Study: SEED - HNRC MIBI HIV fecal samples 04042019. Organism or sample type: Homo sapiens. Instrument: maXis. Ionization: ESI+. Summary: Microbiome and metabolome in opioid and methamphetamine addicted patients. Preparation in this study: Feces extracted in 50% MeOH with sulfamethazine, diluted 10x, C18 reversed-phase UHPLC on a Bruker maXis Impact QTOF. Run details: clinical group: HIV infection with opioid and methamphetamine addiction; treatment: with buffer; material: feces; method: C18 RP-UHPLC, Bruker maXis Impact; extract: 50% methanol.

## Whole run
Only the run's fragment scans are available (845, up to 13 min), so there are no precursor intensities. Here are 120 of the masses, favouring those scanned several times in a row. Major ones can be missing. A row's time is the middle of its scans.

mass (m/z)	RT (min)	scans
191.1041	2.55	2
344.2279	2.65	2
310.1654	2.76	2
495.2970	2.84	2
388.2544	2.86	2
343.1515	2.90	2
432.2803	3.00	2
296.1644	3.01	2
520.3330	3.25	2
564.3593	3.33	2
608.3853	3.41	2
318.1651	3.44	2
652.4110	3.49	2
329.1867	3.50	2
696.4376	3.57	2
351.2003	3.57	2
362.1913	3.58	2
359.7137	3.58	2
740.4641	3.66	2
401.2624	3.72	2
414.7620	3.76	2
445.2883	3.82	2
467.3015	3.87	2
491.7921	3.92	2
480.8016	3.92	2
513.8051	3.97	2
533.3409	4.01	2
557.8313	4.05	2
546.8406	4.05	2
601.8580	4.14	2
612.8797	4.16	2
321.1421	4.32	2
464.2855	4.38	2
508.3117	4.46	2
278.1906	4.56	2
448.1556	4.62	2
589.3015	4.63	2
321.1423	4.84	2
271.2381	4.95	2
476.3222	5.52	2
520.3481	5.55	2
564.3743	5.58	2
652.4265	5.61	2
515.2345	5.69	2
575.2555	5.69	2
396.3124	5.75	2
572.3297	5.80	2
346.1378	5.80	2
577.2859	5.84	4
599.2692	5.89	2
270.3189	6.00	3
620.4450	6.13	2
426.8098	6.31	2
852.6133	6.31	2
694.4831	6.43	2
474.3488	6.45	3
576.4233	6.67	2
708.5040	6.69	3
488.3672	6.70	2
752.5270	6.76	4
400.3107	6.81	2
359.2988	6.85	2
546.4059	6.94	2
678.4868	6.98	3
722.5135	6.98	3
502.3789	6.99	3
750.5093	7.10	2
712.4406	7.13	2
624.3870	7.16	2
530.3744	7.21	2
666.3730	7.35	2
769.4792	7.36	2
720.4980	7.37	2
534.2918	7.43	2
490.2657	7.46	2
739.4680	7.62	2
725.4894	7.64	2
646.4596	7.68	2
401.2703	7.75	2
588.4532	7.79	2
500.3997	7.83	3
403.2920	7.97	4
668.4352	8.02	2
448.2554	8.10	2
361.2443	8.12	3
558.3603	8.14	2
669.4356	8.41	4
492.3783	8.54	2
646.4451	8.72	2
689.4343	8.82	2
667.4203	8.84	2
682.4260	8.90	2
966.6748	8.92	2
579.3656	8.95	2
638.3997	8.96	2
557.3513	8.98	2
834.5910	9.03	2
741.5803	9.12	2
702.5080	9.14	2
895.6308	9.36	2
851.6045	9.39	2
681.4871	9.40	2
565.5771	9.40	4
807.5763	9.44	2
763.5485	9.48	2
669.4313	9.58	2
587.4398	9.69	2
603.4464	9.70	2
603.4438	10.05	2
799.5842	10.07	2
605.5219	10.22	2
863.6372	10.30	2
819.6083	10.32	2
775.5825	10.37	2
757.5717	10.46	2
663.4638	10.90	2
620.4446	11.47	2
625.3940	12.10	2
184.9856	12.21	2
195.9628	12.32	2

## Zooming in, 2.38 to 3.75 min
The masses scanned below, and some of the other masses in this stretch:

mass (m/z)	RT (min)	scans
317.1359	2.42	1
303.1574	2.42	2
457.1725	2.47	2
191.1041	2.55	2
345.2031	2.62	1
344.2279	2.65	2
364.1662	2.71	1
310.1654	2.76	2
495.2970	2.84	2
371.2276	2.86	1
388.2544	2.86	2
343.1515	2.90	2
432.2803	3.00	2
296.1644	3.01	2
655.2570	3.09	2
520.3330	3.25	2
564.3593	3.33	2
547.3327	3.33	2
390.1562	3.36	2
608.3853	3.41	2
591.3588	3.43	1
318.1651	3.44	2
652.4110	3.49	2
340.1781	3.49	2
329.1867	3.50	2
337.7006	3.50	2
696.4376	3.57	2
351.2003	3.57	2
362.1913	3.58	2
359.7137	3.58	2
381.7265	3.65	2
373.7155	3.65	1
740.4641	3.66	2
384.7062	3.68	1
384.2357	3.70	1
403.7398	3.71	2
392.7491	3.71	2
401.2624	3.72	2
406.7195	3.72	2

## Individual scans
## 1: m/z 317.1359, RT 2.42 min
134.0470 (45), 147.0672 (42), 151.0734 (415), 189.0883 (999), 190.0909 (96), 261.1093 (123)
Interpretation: Ranked ion formulas (unconfirmed): C16H22NaO5+ 0.14.

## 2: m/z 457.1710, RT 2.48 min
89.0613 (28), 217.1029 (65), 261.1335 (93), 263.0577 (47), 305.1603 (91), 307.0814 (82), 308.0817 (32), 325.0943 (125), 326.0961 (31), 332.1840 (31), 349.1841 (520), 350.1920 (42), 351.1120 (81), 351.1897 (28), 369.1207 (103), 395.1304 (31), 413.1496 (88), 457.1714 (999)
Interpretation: [M+Na]+ of C16H34O11S, probably O=S(=O)(O)CCOCCOCCOCCOCCOCCOCCOCCO.
Possible structures for C16H34O11S [M+Na]+ (probability): 0.76 O=S(=O)(O)CCOCCOCCOCCOCCOCCOCCOCCO; 0.24 other
Assigned peaks: m/z 457.1714 precursor; m/z 351.1120 C14H23O8S+; m/z 349.1841 C14H30NaO8+; m/z 307.0814 C10H20NaO7S+; m/z 305.1603 C14H25O7+

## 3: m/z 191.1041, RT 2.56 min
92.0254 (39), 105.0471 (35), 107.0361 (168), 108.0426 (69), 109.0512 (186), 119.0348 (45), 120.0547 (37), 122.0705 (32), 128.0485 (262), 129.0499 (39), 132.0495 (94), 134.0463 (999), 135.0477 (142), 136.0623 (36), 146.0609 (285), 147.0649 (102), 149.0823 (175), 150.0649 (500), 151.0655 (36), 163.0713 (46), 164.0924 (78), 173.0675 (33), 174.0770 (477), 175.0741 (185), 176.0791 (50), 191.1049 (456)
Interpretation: C8H11N6+; most likely C8H10N6 as [M+H]+. No structure assigned. This scan alone may not settle the call.
Possible structures for C8H10N6 [M+H]+ (probability): 0.39 6-N-cyclopropyl-7H-purine-2,6-diamine, Nc1nc(NC2CC2)c2[nH]cnc2n1; 0.06 2-N-cyclopropyl-7H-purine-2,6-diamine, Nc1nc(NC2CC2)nc2nc[nH]c12; 0.55 other
Assigned peaks: m/z 191.1049 precursor; m/z 174.0770 C8H8N5+; m/z 164.0924 C7H10N5+; m/z 149.0823 C7H9N4+; m/z 134.0463 C5H4N5+; m/z 119.0348 C5H3N4+; m/z 109.0512 C4H5N4+; m/z 107.0361 C4H3N4+

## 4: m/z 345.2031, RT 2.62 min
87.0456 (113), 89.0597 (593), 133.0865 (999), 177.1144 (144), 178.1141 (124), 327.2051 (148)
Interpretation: By mass alone: 89.0597 C4H9O2+.

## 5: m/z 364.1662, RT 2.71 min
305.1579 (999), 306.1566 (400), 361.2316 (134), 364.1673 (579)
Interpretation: Best ion formula, uncertain: C21H22N3O3+.

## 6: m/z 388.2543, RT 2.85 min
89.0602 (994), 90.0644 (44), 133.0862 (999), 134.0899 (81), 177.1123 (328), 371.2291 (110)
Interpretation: [M+NH4]+ of C16H34O9, probably Octaethylene glycol, OCCOCCOCCOCCOCCOCCOCCOCCO.
Possible structures for C16H34O9 [M+NH4]+ (probability): 0.90 Octaethylene glycol, OCCOCCOCCOCCOCCOCCOCCOCCO; 0.10 other
Assigned peaks: m/z 371.2291 C16H35O9+; m/z 177.1123 C8H17O4+; m/z 89.0602 C4H9O2+

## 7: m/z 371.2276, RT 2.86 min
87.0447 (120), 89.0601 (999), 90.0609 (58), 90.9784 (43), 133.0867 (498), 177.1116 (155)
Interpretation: Appears at about the same time as scan 6, and together they fit one molecule, C16H34O9, as [M+NH4]+ there and [M+H]+ here. Octaethylene glycol, OCCOCCOCCOCCOCCOCCOCCOCCO; C16H34O9, [M+H]+. No standard was run.
Possible structures for C16H34O9 [M+H]+ (probability): 0.92 Octaethylene glycol, OCCOCCOCCOCCOCCOCCOCCOCCO; 0.08 other
Assigned peaks: m/z 177.1116 C8H17O4+; m/z 89.0601 C4H9O2+; m/z 87.0447 C4H7O2+

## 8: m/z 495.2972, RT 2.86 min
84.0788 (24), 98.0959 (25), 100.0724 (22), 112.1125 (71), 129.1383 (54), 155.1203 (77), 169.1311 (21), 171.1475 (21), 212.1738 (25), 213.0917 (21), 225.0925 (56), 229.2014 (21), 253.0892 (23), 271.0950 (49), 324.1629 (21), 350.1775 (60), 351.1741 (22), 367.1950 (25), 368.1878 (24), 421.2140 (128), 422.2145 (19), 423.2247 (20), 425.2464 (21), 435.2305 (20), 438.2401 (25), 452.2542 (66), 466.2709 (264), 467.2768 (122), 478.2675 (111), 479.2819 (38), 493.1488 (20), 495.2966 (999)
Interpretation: C28H39N4O4+; most likely C28H38N4O4 as [M+H]+. No structure assigned.
Possible structures for C28H38N4O4 [M+H]+ (probability): 0.17 O=C1CC2NCCCNCCCCN(CCCN1)C(=O)CCc1ccc(O)c(c1)Oc1ccc2cc1 (in silico); 0.83 other
Assigned peaks: m/z 495.2966 precursor; m/z 466.2709 C27H36N3O4+; m/z 452.2542 C26H34N3O4+; m/z 438.2401 C25H32N3O4+; m/z 421.2140 C25H29N2O4+; m/z 351.1741 C26H23O+; m/z 350.1775 C25H22N2+•; m/z 271.0950 C14H13N3O3+•; m/z 213.0917 C14H13O2+; m/z 129.1383 C7H17N2+; m/z 112.1125 C7H14N+; m/z 98.0959 C6H12N+

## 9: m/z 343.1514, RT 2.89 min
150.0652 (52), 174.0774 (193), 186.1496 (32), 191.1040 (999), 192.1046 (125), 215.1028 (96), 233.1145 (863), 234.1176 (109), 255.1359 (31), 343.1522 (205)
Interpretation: C16H19N6O3+; most likely C16H18N6O3 as [M+H]+. No structure assigned.
Possible structures for C16H18N6O3 [M+H]+ (probability): 0.18 CC(=O)Nc1nc(NC2CC2)c2ncn(C3C=CC(C(=O)O)C3)c2n1 (in silico); 0.82 other
Assigned peaks: m/z 343.1522 precursor; m/z 233.1145 C10H13N6O+; m/z 191.1040 C8H11N6+; m/z 174.0774 C8H8N5+

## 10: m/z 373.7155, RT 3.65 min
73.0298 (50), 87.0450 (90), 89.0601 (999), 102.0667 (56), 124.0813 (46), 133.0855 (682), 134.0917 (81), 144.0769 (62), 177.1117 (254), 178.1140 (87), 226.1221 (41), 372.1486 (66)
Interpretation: By mass alone: 144.0769 C5H10N3O2+, 89.0601 C4H9O2+.

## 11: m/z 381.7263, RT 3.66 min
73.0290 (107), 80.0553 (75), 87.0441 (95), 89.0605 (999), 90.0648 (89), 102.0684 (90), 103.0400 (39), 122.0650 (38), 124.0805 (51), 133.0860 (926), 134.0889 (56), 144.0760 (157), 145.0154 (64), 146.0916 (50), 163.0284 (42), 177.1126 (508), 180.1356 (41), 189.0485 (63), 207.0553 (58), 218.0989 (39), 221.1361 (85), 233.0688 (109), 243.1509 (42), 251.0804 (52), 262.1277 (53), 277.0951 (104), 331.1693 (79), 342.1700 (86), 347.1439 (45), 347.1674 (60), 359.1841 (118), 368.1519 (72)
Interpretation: By mass alone: 87.0441 C4H7O2+, 73.0290 C3H5O2+.

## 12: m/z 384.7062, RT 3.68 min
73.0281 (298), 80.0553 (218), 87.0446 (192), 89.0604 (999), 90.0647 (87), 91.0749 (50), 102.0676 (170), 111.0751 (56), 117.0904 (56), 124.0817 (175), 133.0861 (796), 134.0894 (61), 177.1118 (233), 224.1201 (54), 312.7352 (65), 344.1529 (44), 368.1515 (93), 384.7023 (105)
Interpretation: By mass alone: 89.0604 C4H9O2+, 87.0446 C4H7O2+, 73.0281 C3H5O2+.

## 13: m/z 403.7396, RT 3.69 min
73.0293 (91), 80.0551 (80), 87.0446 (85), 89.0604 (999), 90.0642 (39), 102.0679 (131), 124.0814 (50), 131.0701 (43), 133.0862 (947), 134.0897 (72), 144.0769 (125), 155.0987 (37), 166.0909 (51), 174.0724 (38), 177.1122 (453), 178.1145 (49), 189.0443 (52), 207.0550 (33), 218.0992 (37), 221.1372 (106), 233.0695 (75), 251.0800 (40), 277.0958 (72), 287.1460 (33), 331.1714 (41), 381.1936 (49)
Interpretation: By mass alone: 144.0769 C5H10N3O2+, 89.0604 C4H9O2+, 87.0446 C4H7O2+.

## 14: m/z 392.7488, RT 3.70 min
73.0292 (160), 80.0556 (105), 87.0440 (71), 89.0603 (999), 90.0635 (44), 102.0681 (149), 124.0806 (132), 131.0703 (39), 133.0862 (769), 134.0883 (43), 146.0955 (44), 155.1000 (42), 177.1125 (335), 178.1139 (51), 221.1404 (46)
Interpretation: By mass alone: 89.0603 C4H9O2+, 87.0440 C4H7O2+.

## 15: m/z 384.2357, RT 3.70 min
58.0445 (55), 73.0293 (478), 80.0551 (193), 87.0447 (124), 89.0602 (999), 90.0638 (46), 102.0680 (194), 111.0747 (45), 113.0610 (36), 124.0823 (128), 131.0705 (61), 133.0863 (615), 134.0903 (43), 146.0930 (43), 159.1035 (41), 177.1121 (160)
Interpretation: By mass alone: 131.0705 C6H11O3+, 89.0602 C4H9O2+, 87.0447 C4H7O2+.

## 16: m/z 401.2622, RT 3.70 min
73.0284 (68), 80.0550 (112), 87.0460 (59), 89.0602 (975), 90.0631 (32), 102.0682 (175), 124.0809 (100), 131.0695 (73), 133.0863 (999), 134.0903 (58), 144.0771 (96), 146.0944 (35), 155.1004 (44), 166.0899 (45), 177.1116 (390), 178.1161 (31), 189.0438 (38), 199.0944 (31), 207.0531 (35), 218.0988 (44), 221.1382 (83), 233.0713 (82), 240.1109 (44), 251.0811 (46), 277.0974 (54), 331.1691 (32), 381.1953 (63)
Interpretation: By mass alone: 144.0771 C5H10N3O2+, 89.0602 C4H9O2+, 73.0284 C3H5O2+.

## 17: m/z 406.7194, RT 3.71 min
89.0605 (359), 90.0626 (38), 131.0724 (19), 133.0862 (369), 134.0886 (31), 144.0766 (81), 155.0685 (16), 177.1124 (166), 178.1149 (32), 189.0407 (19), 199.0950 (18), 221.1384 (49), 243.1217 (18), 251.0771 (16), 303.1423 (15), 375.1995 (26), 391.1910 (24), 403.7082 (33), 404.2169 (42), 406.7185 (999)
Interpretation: By mass alone: 144.0766 C5H10N3O2+.

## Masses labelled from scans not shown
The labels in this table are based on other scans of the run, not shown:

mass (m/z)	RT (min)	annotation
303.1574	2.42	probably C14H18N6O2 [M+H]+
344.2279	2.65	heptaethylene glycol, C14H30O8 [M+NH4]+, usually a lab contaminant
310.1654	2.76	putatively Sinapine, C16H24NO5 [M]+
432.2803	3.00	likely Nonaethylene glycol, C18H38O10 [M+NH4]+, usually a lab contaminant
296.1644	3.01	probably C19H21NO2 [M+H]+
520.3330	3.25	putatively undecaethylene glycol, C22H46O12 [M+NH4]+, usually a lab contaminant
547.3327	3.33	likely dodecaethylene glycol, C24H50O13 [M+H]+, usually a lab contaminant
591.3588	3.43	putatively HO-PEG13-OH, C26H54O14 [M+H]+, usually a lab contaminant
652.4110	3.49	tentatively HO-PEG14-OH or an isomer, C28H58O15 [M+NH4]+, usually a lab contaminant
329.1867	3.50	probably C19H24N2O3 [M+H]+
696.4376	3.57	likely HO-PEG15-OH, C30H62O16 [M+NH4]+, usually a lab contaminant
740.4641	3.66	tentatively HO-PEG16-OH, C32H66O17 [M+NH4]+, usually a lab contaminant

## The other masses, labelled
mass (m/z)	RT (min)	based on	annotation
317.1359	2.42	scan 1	no label
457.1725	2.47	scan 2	likely O=S(=O)(O)CCOCCOCCOCCOCCOCCOCCOCCO, C16H34O11S [M+Na]+, usually a lab contaminant
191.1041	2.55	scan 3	probably C8H10N6 [M+H]+
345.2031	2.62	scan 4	no label
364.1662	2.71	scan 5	tentatively C21H22N3O3+
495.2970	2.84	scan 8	probably C28H38N4O4 [M+H]+
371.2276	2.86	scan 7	Octaethylene glycol, C16H34O9 [M+H]+, usually a lab contaminant
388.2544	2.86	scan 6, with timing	probably [M+NH4]+ of the molecule that gives 371.2276 (Octaethylene glycol), usually a lab contaminant
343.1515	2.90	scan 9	probably C16H18N6O3 [M+H]+
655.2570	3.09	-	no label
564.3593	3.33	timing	probably [M+NH4]+ of the molecule that gives 547.3327 (likely dodecaethylene glycol), usually a lab contaminant
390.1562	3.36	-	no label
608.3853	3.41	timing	probably [M+NH4]+ of the molecule that gives 591.3588 (putatively HO-PEG13-OH), usually a lab contaminant
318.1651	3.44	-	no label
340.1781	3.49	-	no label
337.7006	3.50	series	probably an ethoxylated polymer, one of a series with steps of C2H4O
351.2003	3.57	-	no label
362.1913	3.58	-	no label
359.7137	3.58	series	probably an ethoxylated polymer, one of a series with steps of C2H4O
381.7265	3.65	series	probably an ethoxylated polymer, one of a series with steps of C2H4O
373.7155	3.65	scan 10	no label
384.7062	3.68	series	probably an ethoxylated polymer, one of a series with steps of C2H4O
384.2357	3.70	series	probably an ethoxylated polymer, one of a series with steps of C2H4O
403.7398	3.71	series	probably an ethoxylated polymer, one of a series with steps of C2H4O
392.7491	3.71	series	probably an ethoxylated polymer, one of a series with steps of C2H4O
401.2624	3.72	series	probably an ethoxylated polymer, one of a series with steps of C2H4O
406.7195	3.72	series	probably an ethoxylated polymer, one of a series with steps of C2H4O

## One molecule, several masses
- At 2.86 min, 2 masses probably come from one molecule, Octaethylene glycol (C16H34O9), usually a lab contaminant: 371.2276 [M+H]+ and 388.2544 [M+NH4]+.
- At 3.33 min, 2 masses probably come from one molecule, likely dodecaethylene glycol (C24H50O13), usually a lab contaminant: 547.3327 [M+H]+ and 564.3593 [M+NH4]+.
- At 3.43 min, 2 masses probably come from one molecule, putatively HO-PEG13-OH (C26H54O14), usually a lab contaminant: 591.3588 [M+H]+ and 608.3853 [M+NH4]+.